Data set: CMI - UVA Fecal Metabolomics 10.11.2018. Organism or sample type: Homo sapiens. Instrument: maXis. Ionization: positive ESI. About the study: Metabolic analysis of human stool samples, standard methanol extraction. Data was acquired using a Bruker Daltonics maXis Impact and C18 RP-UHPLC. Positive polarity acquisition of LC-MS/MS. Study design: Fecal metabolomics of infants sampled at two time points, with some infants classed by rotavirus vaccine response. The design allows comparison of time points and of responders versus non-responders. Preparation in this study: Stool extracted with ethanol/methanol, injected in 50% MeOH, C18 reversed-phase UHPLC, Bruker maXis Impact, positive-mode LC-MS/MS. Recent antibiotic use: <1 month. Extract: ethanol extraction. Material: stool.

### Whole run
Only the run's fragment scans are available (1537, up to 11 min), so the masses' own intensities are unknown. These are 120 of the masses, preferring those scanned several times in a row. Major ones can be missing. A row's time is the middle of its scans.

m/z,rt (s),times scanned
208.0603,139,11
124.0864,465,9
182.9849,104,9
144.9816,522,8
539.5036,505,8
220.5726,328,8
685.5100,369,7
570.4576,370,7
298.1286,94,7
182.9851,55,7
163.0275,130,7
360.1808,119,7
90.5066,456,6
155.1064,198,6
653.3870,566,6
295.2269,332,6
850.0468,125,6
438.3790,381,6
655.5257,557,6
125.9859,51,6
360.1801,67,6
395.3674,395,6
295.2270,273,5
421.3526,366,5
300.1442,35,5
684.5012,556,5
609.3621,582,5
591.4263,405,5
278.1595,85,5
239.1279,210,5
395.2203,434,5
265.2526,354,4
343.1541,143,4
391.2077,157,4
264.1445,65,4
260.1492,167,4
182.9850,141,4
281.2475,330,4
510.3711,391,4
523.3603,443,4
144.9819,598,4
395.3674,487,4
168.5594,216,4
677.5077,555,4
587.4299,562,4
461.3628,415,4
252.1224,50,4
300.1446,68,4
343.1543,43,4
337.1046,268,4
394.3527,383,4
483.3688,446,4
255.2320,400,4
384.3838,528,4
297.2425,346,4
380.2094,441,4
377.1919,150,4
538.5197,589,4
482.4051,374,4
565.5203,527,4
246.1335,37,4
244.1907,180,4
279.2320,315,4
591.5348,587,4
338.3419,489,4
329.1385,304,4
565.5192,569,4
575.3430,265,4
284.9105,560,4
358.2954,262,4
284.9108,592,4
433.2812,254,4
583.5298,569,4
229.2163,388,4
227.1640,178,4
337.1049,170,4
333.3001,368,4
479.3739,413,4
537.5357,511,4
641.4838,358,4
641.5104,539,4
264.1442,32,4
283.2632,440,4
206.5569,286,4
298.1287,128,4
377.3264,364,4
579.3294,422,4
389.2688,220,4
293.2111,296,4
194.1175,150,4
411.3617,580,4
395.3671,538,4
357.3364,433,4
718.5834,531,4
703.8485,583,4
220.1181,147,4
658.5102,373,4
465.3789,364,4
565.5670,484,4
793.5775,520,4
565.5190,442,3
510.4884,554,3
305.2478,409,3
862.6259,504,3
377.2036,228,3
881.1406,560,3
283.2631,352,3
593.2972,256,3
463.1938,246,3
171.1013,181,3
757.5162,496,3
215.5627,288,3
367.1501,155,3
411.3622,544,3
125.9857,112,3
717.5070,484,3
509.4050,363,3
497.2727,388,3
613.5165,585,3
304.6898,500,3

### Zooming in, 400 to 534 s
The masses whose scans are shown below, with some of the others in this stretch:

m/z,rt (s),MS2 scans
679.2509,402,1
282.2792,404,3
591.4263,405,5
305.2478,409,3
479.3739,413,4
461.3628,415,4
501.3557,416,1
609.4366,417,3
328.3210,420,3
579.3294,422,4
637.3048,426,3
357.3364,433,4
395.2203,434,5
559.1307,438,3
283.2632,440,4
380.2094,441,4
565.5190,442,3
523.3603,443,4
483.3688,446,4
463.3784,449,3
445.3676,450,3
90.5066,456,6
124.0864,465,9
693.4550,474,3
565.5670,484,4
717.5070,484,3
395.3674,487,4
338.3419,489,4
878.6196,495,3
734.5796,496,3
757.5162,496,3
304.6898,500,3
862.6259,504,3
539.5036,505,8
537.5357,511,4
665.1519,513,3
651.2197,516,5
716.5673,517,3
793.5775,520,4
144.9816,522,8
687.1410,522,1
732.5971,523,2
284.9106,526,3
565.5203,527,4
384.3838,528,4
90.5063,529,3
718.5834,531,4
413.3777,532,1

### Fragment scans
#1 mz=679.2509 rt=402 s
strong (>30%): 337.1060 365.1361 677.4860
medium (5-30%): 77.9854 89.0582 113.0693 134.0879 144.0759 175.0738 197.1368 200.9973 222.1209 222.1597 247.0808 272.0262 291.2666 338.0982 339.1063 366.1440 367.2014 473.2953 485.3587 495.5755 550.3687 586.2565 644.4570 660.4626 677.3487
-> Best ion formula, uncertain: C36H35N6O8+. Estimated probability 0.57.
Peak assignments:
- 144.0759 C5H10N3O2+
- 222.1597 C12H20N3O+
- 272.0262 C7H6N5O7+
- 338.0982 C14H16N3O7+
- 366.1440 C20H20N3O4+
- 367.2014 C22H27N2O3+

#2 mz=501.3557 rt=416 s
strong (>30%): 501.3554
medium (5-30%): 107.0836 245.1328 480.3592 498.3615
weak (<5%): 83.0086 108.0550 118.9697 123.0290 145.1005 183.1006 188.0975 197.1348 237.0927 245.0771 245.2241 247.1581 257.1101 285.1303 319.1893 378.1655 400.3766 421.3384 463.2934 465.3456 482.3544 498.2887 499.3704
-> Best ion formula, uncertain: C29H50NaO5+. Another ion of the same compound would help confirm this.

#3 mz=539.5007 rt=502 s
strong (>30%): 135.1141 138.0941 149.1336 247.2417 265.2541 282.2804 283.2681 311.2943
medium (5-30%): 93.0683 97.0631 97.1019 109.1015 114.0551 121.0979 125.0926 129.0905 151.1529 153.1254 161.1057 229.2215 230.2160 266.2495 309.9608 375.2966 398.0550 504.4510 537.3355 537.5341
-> Best ion formula, uncertain: C34H67O4+. This scan alone may not settle the call. Some main peaks are unassigned, so the spectrum may be mixed.

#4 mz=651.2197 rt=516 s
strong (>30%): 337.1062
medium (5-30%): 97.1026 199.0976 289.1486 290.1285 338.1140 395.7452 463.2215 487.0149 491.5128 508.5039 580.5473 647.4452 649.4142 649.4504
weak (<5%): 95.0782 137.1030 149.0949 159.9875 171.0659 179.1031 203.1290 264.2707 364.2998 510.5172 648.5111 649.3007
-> Best ion formula, uncertain: C36H36NaO10+. Estimated probability 0.69.
Peak assignments:
- 149.0949 C10H13O+
- 179.1031 C9H16NaO2+
- 337.1062 C20H17O5+
- 338.1140 C20H18O5+•
- 463.2215 C30H32NaO3+

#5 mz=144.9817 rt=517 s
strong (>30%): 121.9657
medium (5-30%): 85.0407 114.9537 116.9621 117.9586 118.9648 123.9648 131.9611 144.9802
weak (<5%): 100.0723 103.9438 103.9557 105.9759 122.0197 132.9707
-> Likely inorganic or metal-containing ion. Estimated probability 0.80.

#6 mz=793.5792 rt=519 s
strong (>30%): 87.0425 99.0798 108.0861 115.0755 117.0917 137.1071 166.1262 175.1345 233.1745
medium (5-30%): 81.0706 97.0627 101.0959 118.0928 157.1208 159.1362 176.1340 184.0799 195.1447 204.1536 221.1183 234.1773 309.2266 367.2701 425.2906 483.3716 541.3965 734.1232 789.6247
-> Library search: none. Formula: undetermined. Small ions: 137.1071 C8H13N2+, 115.0755 C6H11O2+, 101.0959 C6H13O+.

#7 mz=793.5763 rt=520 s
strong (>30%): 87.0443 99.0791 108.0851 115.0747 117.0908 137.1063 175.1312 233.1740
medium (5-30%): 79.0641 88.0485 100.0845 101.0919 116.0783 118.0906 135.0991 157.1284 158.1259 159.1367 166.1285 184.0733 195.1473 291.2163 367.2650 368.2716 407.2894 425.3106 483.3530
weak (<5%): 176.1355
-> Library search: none. Formula: undetermined. Small ions: 137.1063 C8H13N2+, 117.0908 C6H13O2+, 87.0443 C4H7O2+.

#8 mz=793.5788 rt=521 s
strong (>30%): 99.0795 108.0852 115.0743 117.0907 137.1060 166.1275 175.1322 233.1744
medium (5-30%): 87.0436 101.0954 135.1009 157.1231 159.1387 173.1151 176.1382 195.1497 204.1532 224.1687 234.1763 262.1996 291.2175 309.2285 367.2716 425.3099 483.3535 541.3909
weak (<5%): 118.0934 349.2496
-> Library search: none. Formula: undetermined. Small ions: 135.1009 C6H15O3+, 117.0907 C6H13O2+, 87.0436 C4H7O2+.

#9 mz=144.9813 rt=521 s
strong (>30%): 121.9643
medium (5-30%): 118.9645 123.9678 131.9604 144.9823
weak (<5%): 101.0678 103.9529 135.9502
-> Likely inorganic or metal-containing ion. Estimated probability 0.80.

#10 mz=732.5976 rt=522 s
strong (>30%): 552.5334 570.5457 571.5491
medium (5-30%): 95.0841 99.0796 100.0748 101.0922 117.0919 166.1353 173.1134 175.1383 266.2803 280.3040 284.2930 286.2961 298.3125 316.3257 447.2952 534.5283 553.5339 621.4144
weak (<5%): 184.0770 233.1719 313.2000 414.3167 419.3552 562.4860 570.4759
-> A weak lead: HexCer 35:0;O3, C41H81NO9, [M+H]+. Estimated probability 0.65.
Peak assignments:
- 99.0796 C6H11O+
- 100.0748 C5H10NO+
- 284.2930 C18H38NO+
- 313.2000 C17H29O5+
- 447.2952 C23H43O8+
- 552.5334 C35H70NO3+
- 553.5339 C39H69O+
- 570.5457 C35H72NO4+

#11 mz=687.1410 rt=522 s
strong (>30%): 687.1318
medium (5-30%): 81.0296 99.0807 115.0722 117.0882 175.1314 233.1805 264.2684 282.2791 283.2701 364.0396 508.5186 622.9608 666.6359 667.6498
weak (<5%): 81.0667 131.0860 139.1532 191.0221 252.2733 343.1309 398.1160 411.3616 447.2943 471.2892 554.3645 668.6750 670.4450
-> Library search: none. Formula: undetermined. Small ions: 131.0860 C10H11+, 99.0807 C6H11O+.

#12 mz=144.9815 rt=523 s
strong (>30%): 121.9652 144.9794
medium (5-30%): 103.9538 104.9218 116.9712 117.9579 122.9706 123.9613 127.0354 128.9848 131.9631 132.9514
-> Likely inorganic or metal-containing ion. Estimated probability 0.80.

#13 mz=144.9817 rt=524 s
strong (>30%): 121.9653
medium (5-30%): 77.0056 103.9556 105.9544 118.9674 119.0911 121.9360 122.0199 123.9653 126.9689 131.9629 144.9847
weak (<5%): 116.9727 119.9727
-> Likely inorganic or metal-containing ion. Estimated probability 0.80.

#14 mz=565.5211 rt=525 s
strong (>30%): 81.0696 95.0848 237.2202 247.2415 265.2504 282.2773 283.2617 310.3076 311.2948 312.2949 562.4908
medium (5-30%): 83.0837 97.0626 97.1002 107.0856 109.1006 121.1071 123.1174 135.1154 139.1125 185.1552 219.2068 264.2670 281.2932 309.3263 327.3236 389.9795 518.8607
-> Best ion formula, uncertain: C36H69O4+. This scan alone may not settle the call.

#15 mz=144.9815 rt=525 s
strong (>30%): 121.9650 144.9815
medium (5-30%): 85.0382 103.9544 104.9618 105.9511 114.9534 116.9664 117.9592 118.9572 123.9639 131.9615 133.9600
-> Likely inorganic or metal-containing ion. Estimated probability 0.80.

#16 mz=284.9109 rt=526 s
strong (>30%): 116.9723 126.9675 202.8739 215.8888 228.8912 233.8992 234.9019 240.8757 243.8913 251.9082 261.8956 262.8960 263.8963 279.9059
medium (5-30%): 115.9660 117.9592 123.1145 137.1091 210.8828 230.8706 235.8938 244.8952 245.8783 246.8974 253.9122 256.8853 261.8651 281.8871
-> Likely inorganic or metal-containing ion. Estimated probability 0.65.

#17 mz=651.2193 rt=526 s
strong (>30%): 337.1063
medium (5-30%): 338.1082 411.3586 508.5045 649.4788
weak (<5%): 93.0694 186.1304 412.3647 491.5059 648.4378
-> Best ion formula, uncertain: C36H36NaO10+. Estimated probability 0.81.
Peak assignments:
- 93.0694 C7H9+
- 337.1063 C20H17O5+

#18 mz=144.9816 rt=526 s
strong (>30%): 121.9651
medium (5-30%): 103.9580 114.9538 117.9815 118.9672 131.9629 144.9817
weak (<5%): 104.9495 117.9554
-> Likely inorganic or metal-containing ion. Estimated probability 0.80.

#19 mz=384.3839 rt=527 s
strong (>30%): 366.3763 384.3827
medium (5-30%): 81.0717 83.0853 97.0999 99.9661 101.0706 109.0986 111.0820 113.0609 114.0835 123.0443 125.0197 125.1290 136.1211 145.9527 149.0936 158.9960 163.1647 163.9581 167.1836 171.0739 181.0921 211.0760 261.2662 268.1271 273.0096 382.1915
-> Best ion formula, uncertain: C24H50NO2+.

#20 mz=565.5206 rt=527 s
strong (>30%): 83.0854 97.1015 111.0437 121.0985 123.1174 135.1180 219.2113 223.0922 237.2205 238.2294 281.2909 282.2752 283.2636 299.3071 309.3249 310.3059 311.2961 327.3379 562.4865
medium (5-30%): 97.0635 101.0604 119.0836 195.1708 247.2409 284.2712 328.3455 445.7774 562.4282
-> Best ion formula, uncertain: C36H69O4+. This scan alone may not settle the call.

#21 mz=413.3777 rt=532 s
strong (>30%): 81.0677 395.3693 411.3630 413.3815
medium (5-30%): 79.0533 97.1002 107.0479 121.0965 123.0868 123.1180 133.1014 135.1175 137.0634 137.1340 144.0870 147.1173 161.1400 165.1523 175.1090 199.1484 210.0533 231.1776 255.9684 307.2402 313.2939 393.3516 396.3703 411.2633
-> Best ion formula, uncertain: C29H49O+.

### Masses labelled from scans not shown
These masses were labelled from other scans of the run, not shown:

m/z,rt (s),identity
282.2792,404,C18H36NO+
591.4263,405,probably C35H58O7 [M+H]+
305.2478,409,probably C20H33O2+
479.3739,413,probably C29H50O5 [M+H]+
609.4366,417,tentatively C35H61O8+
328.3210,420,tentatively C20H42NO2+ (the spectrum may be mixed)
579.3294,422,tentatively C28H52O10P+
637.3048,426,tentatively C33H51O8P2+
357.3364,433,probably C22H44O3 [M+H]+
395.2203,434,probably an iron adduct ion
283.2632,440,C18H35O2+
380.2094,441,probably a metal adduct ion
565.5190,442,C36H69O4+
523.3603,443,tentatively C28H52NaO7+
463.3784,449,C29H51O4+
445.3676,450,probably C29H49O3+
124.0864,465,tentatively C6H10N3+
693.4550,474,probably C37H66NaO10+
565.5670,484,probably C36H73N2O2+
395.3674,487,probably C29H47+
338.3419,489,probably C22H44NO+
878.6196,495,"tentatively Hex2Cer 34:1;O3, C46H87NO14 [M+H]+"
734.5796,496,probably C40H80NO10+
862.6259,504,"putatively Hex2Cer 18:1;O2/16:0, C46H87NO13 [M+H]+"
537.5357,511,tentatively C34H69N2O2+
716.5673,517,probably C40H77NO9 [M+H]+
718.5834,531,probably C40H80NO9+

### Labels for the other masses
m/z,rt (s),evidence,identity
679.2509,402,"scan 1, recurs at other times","tentatively C36H35N6O8+ (perhaps background, or a peak's tail)"
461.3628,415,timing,probably [M+H-H2O]+ of the molecule that gives 479.3739 (C29H50O5)
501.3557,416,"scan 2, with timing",probably [M+Na]+ of the molecule that gives 479.3739 (C29H50O5)
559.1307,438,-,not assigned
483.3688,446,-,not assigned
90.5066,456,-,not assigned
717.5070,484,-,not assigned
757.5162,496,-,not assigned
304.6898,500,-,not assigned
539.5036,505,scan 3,tentatively C34H67O4+ (the spectrum may be mixed)
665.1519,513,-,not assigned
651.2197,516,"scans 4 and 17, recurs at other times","tentatively C36H36NaO10+ (perhaps background, or a peak's tail)"
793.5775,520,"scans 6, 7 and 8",not assigned
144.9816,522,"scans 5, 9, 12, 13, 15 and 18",probably an inorganic or metal-containing ion
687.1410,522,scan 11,not assigned
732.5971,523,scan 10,"tentatively HexCer 35:0;O3, C41H81NO9 [M+H]+"
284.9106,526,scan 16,probably an inorganic or metal-containing ion
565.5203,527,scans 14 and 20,tentatively C36H69O4+
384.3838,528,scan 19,tentatively C24H50NO2+
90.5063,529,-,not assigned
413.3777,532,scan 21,tentatively C29H49O+

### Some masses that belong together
- At 413 s, 3 masses probably come from one molecule, C29H50O5: 479.3739 [M+H]+, 501.3557 [M+Na]+ and 461.3628 [M+H-H2O]+.